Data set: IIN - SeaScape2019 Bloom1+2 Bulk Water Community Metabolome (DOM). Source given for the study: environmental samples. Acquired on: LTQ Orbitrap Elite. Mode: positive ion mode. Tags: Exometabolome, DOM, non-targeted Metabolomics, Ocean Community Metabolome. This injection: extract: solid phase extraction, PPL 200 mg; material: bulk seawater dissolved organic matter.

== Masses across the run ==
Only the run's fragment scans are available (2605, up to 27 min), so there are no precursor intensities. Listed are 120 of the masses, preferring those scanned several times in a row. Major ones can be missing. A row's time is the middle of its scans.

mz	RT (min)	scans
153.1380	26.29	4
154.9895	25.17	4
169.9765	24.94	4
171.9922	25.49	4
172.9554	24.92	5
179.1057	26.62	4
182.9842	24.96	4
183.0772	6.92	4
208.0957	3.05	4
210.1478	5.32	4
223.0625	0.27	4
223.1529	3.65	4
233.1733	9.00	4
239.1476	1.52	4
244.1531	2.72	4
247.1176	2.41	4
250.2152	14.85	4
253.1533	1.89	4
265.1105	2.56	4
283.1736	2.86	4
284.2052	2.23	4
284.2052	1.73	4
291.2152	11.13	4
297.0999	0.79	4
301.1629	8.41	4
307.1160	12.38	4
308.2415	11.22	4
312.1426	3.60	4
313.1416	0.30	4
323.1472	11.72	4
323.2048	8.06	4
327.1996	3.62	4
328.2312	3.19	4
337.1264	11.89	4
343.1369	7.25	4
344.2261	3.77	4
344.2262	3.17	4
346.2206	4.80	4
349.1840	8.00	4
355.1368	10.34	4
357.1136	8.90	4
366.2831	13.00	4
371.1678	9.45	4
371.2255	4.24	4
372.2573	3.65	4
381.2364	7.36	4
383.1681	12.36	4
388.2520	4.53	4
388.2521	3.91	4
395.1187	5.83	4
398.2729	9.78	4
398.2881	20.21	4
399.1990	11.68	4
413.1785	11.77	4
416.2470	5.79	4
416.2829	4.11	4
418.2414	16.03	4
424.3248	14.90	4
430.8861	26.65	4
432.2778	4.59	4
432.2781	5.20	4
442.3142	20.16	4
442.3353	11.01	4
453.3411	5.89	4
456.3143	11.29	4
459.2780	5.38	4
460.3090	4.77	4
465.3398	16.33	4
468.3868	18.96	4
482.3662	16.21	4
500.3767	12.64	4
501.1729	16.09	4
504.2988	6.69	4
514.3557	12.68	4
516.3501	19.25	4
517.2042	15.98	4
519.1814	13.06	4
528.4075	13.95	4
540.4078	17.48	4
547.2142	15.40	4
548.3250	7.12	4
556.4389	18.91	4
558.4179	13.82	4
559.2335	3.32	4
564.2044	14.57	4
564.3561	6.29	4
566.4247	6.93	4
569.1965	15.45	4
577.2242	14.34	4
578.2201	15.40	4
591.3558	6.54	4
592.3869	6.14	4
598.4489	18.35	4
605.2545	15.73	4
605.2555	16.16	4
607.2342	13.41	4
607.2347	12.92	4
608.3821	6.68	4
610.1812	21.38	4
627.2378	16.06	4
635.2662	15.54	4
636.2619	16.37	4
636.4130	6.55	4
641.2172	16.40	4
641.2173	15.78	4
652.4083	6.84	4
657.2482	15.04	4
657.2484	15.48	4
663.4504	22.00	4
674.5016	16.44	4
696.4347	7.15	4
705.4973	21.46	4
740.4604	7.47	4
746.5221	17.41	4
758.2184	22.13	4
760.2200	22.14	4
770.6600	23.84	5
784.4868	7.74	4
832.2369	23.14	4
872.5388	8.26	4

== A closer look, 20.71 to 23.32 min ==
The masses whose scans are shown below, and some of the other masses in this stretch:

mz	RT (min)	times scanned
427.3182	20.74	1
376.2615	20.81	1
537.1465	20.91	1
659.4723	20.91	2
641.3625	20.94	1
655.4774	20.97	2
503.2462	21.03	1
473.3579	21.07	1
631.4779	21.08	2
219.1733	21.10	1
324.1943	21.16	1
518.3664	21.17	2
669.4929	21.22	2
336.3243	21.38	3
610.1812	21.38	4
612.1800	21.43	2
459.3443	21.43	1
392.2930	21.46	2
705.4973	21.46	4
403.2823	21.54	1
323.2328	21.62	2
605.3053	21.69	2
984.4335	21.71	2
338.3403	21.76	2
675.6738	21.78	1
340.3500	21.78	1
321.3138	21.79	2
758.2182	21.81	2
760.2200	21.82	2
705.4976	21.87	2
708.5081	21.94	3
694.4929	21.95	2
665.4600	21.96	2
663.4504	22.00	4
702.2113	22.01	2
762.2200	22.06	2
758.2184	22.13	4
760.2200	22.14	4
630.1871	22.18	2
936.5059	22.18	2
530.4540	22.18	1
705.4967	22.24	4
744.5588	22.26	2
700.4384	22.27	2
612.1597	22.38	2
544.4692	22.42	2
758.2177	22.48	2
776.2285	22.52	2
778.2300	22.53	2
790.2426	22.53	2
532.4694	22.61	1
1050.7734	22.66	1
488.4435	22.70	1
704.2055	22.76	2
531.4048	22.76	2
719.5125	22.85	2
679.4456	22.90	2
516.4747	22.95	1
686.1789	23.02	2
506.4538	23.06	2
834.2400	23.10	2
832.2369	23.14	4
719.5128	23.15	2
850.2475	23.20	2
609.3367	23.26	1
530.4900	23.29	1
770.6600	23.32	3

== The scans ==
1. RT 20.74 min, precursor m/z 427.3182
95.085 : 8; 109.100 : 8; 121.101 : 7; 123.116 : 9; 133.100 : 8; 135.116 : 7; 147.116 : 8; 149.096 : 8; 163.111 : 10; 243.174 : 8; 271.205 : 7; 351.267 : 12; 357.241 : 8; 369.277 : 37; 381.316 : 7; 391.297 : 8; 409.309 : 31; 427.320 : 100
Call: The ion is C28H43O3+.
Peak formulas, by exact mass: 95.085: C7H11+; 109.100: C8H13+; 121.101: C9H13+; 123.116: C9H15+; 133.100: C10H13+; 135.116: C10H15+; 147.116: C11H15+; 149.096: C10H13O+; 163.111: C11H15O+; 243.174: C17H23O+; 271.205: C19H27O+; 351.267: C25H35O+; 357.241: C23H33O3+; 369.277: C25H37O2+; 391.297: C28H39O+; 409.309: C28H41O2+; 427.320: C28H43O3+ (precursor)

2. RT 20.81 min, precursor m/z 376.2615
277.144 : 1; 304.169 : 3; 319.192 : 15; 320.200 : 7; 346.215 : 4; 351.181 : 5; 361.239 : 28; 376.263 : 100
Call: The ion is C26H34NO+.
Peak formulas, by exact mass: 304.169: C21H22NO+; 319.192: C22H25NO+•; 320.200: C22H26NO+; 346.215: C24H28NO+; 361.239: C25H31NO+•; 376.263: C26H34NO+ (precursor)

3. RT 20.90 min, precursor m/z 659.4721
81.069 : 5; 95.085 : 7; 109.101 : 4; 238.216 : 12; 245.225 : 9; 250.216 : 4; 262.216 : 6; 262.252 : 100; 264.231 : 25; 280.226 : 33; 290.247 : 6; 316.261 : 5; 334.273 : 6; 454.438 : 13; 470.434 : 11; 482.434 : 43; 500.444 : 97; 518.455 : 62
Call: Probably PE-Cer 33:3;O3, C35H67N2O7P, as [M+H]+.
Peak formulas, by exact mass: 81.069: C6H9+; 95.085: C7H11+; 109.101: C8H13+; 238.216: C15H28NO+; 245.225: C18H29+; 250.216: C16H28NO+; 262.216: C17H28NO+; 262.252: C18H32N+; 264.231: C17H30NO+; 280.226: C17H30NO2+; 290.247: C19H32NO+; 334.273: C21H36NO2+; 454.438: C32H56N+; 470.434: C32H56NO+; 482.434: C33H56NO+; 500.444: C33H58NO2+; 518.455: C33H60NO3+

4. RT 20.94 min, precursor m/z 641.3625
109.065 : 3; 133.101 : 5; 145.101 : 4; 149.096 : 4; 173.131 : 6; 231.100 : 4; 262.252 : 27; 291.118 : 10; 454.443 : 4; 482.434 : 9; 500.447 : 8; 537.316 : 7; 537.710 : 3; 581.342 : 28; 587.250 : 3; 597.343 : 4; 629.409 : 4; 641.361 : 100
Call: The ion is C35H54NaO9+.
Peak formulas, by exact mass: 109.065: C7H9O+; 133.101: C10H13+; 145.101: C11H13+; 149.096: C10H13O+; 173.131: C13H17+; 231.100: C14H15O3+; 291.118: C14H20NaO5+; 537.316: C31H46NaO6+; 581.342: C33H50NaO7+; 641.361: C35H54NaO9+ (precursor)

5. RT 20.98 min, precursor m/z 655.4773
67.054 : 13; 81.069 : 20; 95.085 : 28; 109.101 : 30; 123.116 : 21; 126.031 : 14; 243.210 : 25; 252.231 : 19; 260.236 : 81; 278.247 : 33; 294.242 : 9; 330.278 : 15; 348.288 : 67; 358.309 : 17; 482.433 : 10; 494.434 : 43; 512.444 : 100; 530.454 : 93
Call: Ion C36H68N2O6P+, likely [M+H]+ of C36H67N2O6P; structure open. A better scan would help confirm this.
Peak formulas, by exact mass: 67.054: C5H7+; 81.069: C6H9+; 95.085: C7H11+; 109.101: C8H13+; 123.116: C9H15+; 126.031: C2H9NO3P+; 243.210: C18H27+; 252.231: C16H30NO+; 260.236: C18H30N+; 278.247: C18H32NO+; 294.242: C18H32NO2+; 330.278: C22H36NO+; 348.288: C22H38NO2+; 358.309: C24H40NO+; 482.433: C33H56NO+; 494.434: C34H56NO+; 512.444: C34H58NO2+; 530.454: C34H60NO3+

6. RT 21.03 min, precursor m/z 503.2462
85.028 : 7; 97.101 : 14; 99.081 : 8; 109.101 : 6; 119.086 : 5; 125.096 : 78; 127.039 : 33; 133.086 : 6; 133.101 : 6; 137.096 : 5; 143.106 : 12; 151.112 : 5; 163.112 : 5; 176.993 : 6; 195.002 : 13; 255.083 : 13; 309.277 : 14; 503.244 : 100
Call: Best ion formula, uncertain: C24H39O11+.
Peak formulas, by exact mass: 85.028: C4H5O2+; 97.101: C7H13+; 99.081: C6H11O+; 109.101: C8H13+; 119.086: C9H11+; 125.096: C8H13O+; 127.039: C6H7O3+; 133.086: C6H13O3+; 133.101: C10H13+; 137.096: C9H13O+; 143.106: C8H15O2+; 151.112: C10H15O+; 163.112: C11H15O+; 309.277: C20H37O2+; 503.244: C24H39O11+ (precursor)

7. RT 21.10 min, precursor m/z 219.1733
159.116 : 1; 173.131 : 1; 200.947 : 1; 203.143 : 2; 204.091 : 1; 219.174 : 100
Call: Ion C15H23O+, likely [M+H]+ of C15H22O; structure open.
Peak formulas, by exact mass: 159.116: C12H15+; 173.131: C13H17+; 203.143: C14H19O+; 219.174: C15H23O+ (precursor)

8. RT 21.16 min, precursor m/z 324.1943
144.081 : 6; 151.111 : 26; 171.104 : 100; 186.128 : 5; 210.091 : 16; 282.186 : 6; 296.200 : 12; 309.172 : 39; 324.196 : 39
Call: Ion C21H26NO2+, likely [M+H]+ of C21H25NO2; structure open.
Peak formulas, by exact mass: 144.081: C10H10N+; 151.111: C10H15O+; 171.104: C12H13N+•; 210.091: C14H12NO+; 296.200: C20H26NO+; 309.172: C20H23NO2+•; 324.196: C21H26NO2+ (precursor)
Structure candidates for C21H25NO2 [M+H]+, most likely first: 8% CN1C(=CC=C2C(=O)CC(C)(C)CC2=O)C(C)(C)c2ccccc21; 3% CN(C)c1ccc(C=CC=CC=C2C(=O)CC(C)(C)CC2=O)cc1; 89% not listed

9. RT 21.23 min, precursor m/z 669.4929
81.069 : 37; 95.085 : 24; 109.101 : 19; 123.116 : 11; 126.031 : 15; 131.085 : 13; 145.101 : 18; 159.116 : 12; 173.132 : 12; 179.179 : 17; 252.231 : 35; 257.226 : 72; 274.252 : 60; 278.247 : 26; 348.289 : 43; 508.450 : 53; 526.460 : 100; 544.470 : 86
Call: Tentatively the lipid PE-Cer 35:4;O2 (C37H69N2O6P, [M+H]+).
Peak formulas, by exact mass: 81.069: C6H9+; 95.085: C7H11+; 109.101: C8H13+; 123.116: C9H15+; 126.031: C2H9NO3P+; 131.085: C10H11+; 145.101: C11H13+; 159.116: C12H15+; 173.132: C13H17+; 179.179: C13H23+; 252.231: C16H30NO+; 257.226: C19H29+; 274.252: C19H32N+; 278.247: C18H32NO+; 348.289: C22H38NO2+; 508.450: C35H58NO+; 526.460: C35H60NO2+; 544.470: C35H62NO3+

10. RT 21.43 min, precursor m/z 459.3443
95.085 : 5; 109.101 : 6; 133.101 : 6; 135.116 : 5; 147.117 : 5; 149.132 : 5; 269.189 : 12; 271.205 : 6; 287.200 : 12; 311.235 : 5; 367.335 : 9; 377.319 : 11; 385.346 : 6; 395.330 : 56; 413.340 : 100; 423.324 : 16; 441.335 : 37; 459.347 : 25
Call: The ion is C29H47O4+.
Peak formulas, by exact mass: 95.085: C7H11+; 109.101: C8H13+; 133.101: C10H13+; 135.116: C10H15+; 147.117: C11H15+; 149.132: C11H17+; 269.189: C19H25O+; 271.205: C19H27O+; 287.200: C19H27O2+; 311.235: C22H31O+; 367.335: C27H43+; 377.319: C28H41+; 385.346: C27H45O+; 395.330: C28H43O+; 413.340: C28H45O2+; 423.324: C29H43O2+; 441.335: C29H45O3+; 459.347: C29H47O4+ (precursor)

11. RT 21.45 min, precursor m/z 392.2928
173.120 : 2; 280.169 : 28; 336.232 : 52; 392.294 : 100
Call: Ion C27H38NO+, likely [M+H]+ of C27H37NO; structure open.
Peak formulas, by exact mass: 280.169: C19H22NO+; 336.232: C23H30NO+; 392.294: C27H38NO+ (precursor)

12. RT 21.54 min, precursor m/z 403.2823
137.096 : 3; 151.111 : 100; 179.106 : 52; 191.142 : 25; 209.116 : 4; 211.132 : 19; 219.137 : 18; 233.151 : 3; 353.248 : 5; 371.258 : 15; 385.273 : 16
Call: The ion is C25H39O4+.
Peak formulas, by exact mass: 151.111: C10H15O+; 179.106: C11H15O2+; 191.142: C13H19O+; 211.132: C12H19O3+; 219.137: C14H19O2+; 371.258: C24H35O3+; 385.273: C25H37O3+

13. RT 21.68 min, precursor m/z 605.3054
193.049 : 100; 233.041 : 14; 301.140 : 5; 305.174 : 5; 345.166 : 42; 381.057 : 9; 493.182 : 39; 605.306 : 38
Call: Ion C34H46NaO8+, likely [M+Na]+ of C34H46O8; structure open.
Peak formulas, by exact mass: 193.049: C10H9O4+; 233.041: C10H10NaO5+; 301.140: C16H22NaO4+; 305.174: C18H25O4+; 345.166: C18H26NaO5+; 381.057: C18H14NaO8+; 493.182: C26H30NaO8+; 605.306: C34H46NaO8+ (precursor)
Structure candidates for C34H46O8 [M+Na]+, most likely first: 50% CCCCC(CC)COC(=O)c1ccccc1C(=O)OCCOC(=O)c1ccccc1C(=O)OCC(CC)CCCC; 50% not listed

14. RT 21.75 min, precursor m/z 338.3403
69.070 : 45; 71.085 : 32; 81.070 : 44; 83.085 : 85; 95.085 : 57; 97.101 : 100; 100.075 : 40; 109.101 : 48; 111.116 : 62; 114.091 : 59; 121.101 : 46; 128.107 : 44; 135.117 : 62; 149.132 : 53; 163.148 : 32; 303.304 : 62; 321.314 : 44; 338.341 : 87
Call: The ion is C22H44NO+. Class: Fatty Acyls. Possibly formed in the source.
Peak formulas, by exact mass: 69.070: C5H9+; 71.085: C5H11+; 81.070: C6H9+; 83.085: C6H11+; 95.085: C7H11+; 97.101: C7H13+; 100.075: C5H10NO+; 109.101: C8H13+; 111.116: C8H15+; 114.091: C6H12NO+; 121.101: C9H13+; 128.107: C7H14NO+; 135.117: C10H15+; 149.132: C11H17+; 163.148: C12H19+; 303.304: C22H39+; 321.314: C22H41O+; 338.341: C22H44NO+ (precursor)

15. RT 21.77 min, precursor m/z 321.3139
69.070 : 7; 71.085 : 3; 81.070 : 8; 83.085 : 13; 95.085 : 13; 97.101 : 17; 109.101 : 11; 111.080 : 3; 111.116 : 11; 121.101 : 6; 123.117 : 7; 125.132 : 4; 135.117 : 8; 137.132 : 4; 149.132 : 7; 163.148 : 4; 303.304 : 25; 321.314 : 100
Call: The ion is C22H41O+. Class: Fatty Acyls. Possibly formed in the source.
Peak formulas, by exact mass: 69.070: C5H9+; 71.085: C5H11+; 81.070: C6H9+; 83.085: C6H11+; 95.085: C7H11+; 97.101: C7H13+; 109.101: C8H13+; 111.080: C7H11O+; 111.116: C8H15+; 121.101: C9H13+; 123.117: C9H15+; 125.132: C9H17+; 135.117: C10H15+; 137.132: C10H17+; 149.132: C11H17+; 163.148: C12H19+; 303.304: C22H39+; 321.314: C22H41O+ (precursor)

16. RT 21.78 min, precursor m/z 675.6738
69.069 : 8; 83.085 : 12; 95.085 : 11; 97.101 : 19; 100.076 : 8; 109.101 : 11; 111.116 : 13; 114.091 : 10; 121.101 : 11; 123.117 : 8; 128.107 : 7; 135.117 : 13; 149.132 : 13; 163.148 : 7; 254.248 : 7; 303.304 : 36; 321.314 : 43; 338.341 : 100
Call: The ion is C44H87N2O2+. Class: Fatty Acyls.
Peak formulas, by exact mass: 69.069: C5H9+; 83.085: C6H11+; 95.085: C7H11+; 97.101: C7H13+; 100.076: C5H10NO+; 109.101: C8H13+; 111.116: C8H15+; 114.091: C6H12NO+; 121.101: C9H13+; 123.117: C9H15+; 128.107: C7H14NO+; 135.117: C10H15+; 149.132: C11H17+; 163.148: C12H19+; 254.248: C16H32NO+; 303.304: C22H39+; 321.314: C22H41O+; 338.341: C22H44NO+

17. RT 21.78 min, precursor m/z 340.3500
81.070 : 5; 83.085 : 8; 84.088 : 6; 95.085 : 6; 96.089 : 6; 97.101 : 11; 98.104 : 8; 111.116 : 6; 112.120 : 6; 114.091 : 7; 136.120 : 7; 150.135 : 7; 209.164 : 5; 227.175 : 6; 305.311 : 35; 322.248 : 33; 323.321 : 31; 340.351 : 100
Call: Small ions: 114.091 C6H12NO+, 111.116 C8H15+, 97.101 C7H13+, 95.085 C7H11+, 83.085 C6H11+, 81.070 C6H9+. No formula scored well. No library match.

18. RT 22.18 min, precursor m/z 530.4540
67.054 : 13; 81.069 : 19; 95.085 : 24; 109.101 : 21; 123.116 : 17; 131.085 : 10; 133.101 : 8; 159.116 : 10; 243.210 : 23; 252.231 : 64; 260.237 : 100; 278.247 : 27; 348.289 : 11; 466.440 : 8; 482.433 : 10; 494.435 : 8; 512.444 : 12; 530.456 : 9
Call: Ion C34H60NO3+, likely [M+H]+ of C34H59NO3; structure open.
Peak formulas, by exact mass: 67.054: C5H7+; 81.069: C6H9+; 95.085: C7H11+; 109.101: C8H13+; 123.116: C9H15+; 131.085: C10H11+; 133.101: C10H13+; 159.116: C12H15+; 243.210: C18H27+; 252.231: C16H30NO+; 260.237: C18H30N+; 278.247: C18H32NO+; 348.289: C22H38NO2+; 466.440: C33H56N+; 482.433: C33H56NO+; 494.435: C34H56NO+; 512.444: C34H58NO2+; 530.456: C34H60NO3+ (precursor)

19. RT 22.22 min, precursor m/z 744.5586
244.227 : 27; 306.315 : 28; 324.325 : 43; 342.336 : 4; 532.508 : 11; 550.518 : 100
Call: Ion C41H78NO10+, likely [M+H]+ of C41H77NO10; structure open. Class: Sphingolipids.
Peak formulas, by exact mass: 244.227: C14H30NO2+; 306.315: C21H40N+; 324.325: C21H42NO+; 342.336: C21H44NO2+; 532.508: C35H66NO2+; 550.518: C35H68NO3+
Structure candidates for C41H77NO10 [M+H]+, most likely first: 50% CCCCCCCCCCCCC(O)C(=O)NC(COC1OC(C(=O)O)C(O)C(O)C1O)C(O)CCCCCCCCCC1CC1CCCCCC; 50% not listed

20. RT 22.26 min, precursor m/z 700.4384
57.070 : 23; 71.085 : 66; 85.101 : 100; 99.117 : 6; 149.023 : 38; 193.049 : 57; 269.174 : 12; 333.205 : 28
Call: Tentative formulas, best first: C40H62NO9+, score 0.78. If right, neutral C40H61NO9, [M+H]+. Under C40H62NO9+: fragment formulas: 333.205 C20H29O4+, 269.174 C15H25O4+, 193.049 C10H9O4+, 149.023 C8H5O3+, 99.117 C7H15+, 85.101 C6H13+, 71.085 C5H11+, 57.070 C4H9+. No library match.

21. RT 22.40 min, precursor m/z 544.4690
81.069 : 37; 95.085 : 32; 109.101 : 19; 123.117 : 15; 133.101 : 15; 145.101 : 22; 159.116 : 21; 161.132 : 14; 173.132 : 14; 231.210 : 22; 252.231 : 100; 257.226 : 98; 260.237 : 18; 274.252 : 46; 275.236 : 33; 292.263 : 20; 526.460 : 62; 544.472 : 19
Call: The ion is C35H62NO3+.
Peak formulas, by exact mass: 81.069: C6H9+; 95.085: C7H11+; 109.101: C8H13+; 123.117: C9H15+; 133.101: C10H13+; 145.101: C11H13+; 159.116: C12H15+; 161.132: C12H17+; 173.132: C13H17+; 231.210: C17H27+; 252.231: C16H30NO+; 257.226: C19H29+; 260.237: C18H30N+; 274.252: C19H32N+; 275.236: C19H31O+; 292.263: C19H34NO+; 526.460: C35H60NO2+; 544.472: C35H62NO3+ (precursor)

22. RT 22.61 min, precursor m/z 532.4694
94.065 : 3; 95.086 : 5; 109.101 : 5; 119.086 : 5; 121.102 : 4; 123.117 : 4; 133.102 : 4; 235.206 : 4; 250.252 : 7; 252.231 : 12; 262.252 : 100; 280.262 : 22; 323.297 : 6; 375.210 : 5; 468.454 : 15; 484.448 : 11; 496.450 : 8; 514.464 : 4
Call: Tentatively the lipid Cer 34:4;O2 (C34H61NO3, [M+H]+).
Peak formulas, by exact mass: 95.086: C7H11+; 109.101: C8H13+; 119.086: C9H11+; 121.102: C9H13+; 250.252: C17H32N+; 252.231: C16H30NO+; 262.252: C18H32N+; 280.262: C18H34NO+; 468.454: C33H58N+; 496.450: C34H58NO+

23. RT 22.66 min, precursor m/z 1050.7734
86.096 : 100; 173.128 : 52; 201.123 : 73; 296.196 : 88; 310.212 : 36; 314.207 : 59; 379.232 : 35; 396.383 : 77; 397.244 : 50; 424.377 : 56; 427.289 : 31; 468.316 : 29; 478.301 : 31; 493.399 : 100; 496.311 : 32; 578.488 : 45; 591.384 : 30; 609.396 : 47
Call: Small ions: 173.128 C8H17N2O2+, 86.096 C5H12N+. Often a marker: 86.096 (leucine or isoleucine immonium); isomers are possible. No formula scored well. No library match.

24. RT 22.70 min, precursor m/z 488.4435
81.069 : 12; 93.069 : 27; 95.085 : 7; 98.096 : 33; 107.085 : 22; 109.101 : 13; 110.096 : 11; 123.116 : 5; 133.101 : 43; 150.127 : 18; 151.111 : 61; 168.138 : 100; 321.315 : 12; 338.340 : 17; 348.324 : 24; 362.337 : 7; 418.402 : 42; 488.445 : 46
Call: The ion is C32H58NO2+.
Peak formulas, by exact mass: 81.069: C6H9+; 93.069: C7H9+; 95.085: C7H11+; 98.096: C6H12N+; 107.085: C8H11+; 109.101: C8H13+; 110.096: C7H12N+; 123.116: C9H15+; 133.101: C10H13+; 150.127: C10H16N+; 151.111: C10H15O+; 168.138: C10H18NO+; 321.315: C22H41O+; 338.340: C22H44NO+; 418.402: C28H52NO+; 488.445: C32H58NO2+ (precursor)

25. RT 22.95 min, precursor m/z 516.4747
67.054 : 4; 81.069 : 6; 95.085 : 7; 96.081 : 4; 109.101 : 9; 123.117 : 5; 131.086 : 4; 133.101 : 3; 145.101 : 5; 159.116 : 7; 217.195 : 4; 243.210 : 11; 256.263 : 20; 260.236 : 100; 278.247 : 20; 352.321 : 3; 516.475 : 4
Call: Probably Cer 34:3;O2, C34H63NO3, as [M+H-H2O]+.
Peak formulas, by exact mass: 81.069: C6H9+; 95.085: C7H11+; 109.101: C8H13+; 123.117: C9H15+; 145.101: C11H13+; 159.116: C12H15+; 243.210: C18H27+; 256.263: C16H34NO+; 260.236: C18H30N+; 278.247: C18H32NO+; 516.475: C34H62NO2+ (precursor)

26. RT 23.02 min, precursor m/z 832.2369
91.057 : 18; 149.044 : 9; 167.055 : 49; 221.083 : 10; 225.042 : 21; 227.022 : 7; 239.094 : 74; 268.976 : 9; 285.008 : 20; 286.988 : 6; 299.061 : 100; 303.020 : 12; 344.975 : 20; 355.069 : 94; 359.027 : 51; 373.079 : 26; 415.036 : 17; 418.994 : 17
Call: Likely siloxane background ion.

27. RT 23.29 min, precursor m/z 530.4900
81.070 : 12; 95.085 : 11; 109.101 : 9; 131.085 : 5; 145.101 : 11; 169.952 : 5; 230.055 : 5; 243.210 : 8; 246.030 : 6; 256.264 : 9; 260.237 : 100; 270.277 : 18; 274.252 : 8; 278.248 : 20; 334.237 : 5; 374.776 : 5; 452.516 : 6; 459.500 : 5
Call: Best ion formula, uncertain: C35H64NO2+.
Peak formulas, by exact mass: 81.070: C6H9+; 95.085: C7H11+; 109.101: C8H13+; 131.085: C10H11+; 145.101: C11H13+; 243.210: C18H27+; 260.237: C18H30N+; 274.252: C19H32N+

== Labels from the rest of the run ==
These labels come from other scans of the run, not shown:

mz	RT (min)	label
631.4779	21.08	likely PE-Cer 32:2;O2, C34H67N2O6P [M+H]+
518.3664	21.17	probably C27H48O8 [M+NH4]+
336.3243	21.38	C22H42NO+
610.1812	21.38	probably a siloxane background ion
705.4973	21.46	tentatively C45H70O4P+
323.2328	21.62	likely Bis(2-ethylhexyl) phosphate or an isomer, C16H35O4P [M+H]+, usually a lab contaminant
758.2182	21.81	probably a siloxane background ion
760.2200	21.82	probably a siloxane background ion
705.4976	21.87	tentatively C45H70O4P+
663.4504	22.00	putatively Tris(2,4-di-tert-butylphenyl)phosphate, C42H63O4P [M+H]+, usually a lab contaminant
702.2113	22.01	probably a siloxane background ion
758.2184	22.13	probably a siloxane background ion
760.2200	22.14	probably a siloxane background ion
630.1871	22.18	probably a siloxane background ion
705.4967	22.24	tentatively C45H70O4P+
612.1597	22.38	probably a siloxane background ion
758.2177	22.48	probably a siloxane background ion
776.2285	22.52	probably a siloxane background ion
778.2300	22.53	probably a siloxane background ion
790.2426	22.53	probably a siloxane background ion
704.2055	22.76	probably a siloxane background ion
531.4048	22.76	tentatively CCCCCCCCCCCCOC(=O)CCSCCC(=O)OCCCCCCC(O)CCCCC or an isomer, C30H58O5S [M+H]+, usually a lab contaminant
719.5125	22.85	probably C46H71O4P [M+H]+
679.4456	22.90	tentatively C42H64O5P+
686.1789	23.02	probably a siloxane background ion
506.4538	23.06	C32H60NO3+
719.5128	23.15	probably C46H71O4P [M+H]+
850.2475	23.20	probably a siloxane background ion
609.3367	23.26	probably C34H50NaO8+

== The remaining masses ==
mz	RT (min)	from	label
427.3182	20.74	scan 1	C28H43O3+
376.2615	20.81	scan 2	C26H34NO+
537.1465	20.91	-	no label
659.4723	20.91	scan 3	likely PE-Cer 33:3;O3, C35H67N2O7P [M+H]+
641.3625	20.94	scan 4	C35H54NaO9+
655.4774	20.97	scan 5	probably C36H67N2O6P [M+H]+
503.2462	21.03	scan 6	tentatively C24H39O11+
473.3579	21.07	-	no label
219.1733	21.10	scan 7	probably C15H22O [M+H]+
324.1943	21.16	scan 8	probably C21H25NO2 [M+H]+
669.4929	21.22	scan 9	tentatively PE-Cer 35:4;O2, C37H69N2O6P [M+H]+
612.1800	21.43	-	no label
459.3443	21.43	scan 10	C29H47O4+
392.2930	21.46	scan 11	probably C27H37NO [M+H]+
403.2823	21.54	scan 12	C25H39O4+
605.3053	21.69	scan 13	probably C34H46O8 [M+Na]+
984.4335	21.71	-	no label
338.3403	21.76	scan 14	C22H44NO+
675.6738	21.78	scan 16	C44H87N2O2+
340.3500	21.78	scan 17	no label
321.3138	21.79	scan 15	C22H41O+
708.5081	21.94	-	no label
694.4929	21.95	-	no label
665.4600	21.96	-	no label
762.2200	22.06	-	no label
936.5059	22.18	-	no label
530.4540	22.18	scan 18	probably C34H59NO3 [M+H]+
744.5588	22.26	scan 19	probably C41H77NO10 [M+H]+
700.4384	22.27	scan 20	no label
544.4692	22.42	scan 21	C35H62NO3+
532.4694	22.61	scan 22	tentatively Cer 34:4;O2, C34H61NO3 [M+H]+
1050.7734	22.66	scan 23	no label
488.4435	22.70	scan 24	C32H58NO2+
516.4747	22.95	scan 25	likely Cer 34:3;O2, C34H63NO3 [M+H-H2O]+
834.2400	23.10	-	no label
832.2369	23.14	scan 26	probably a siloxane background ion
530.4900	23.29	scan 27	tentatively C35H64NO2+
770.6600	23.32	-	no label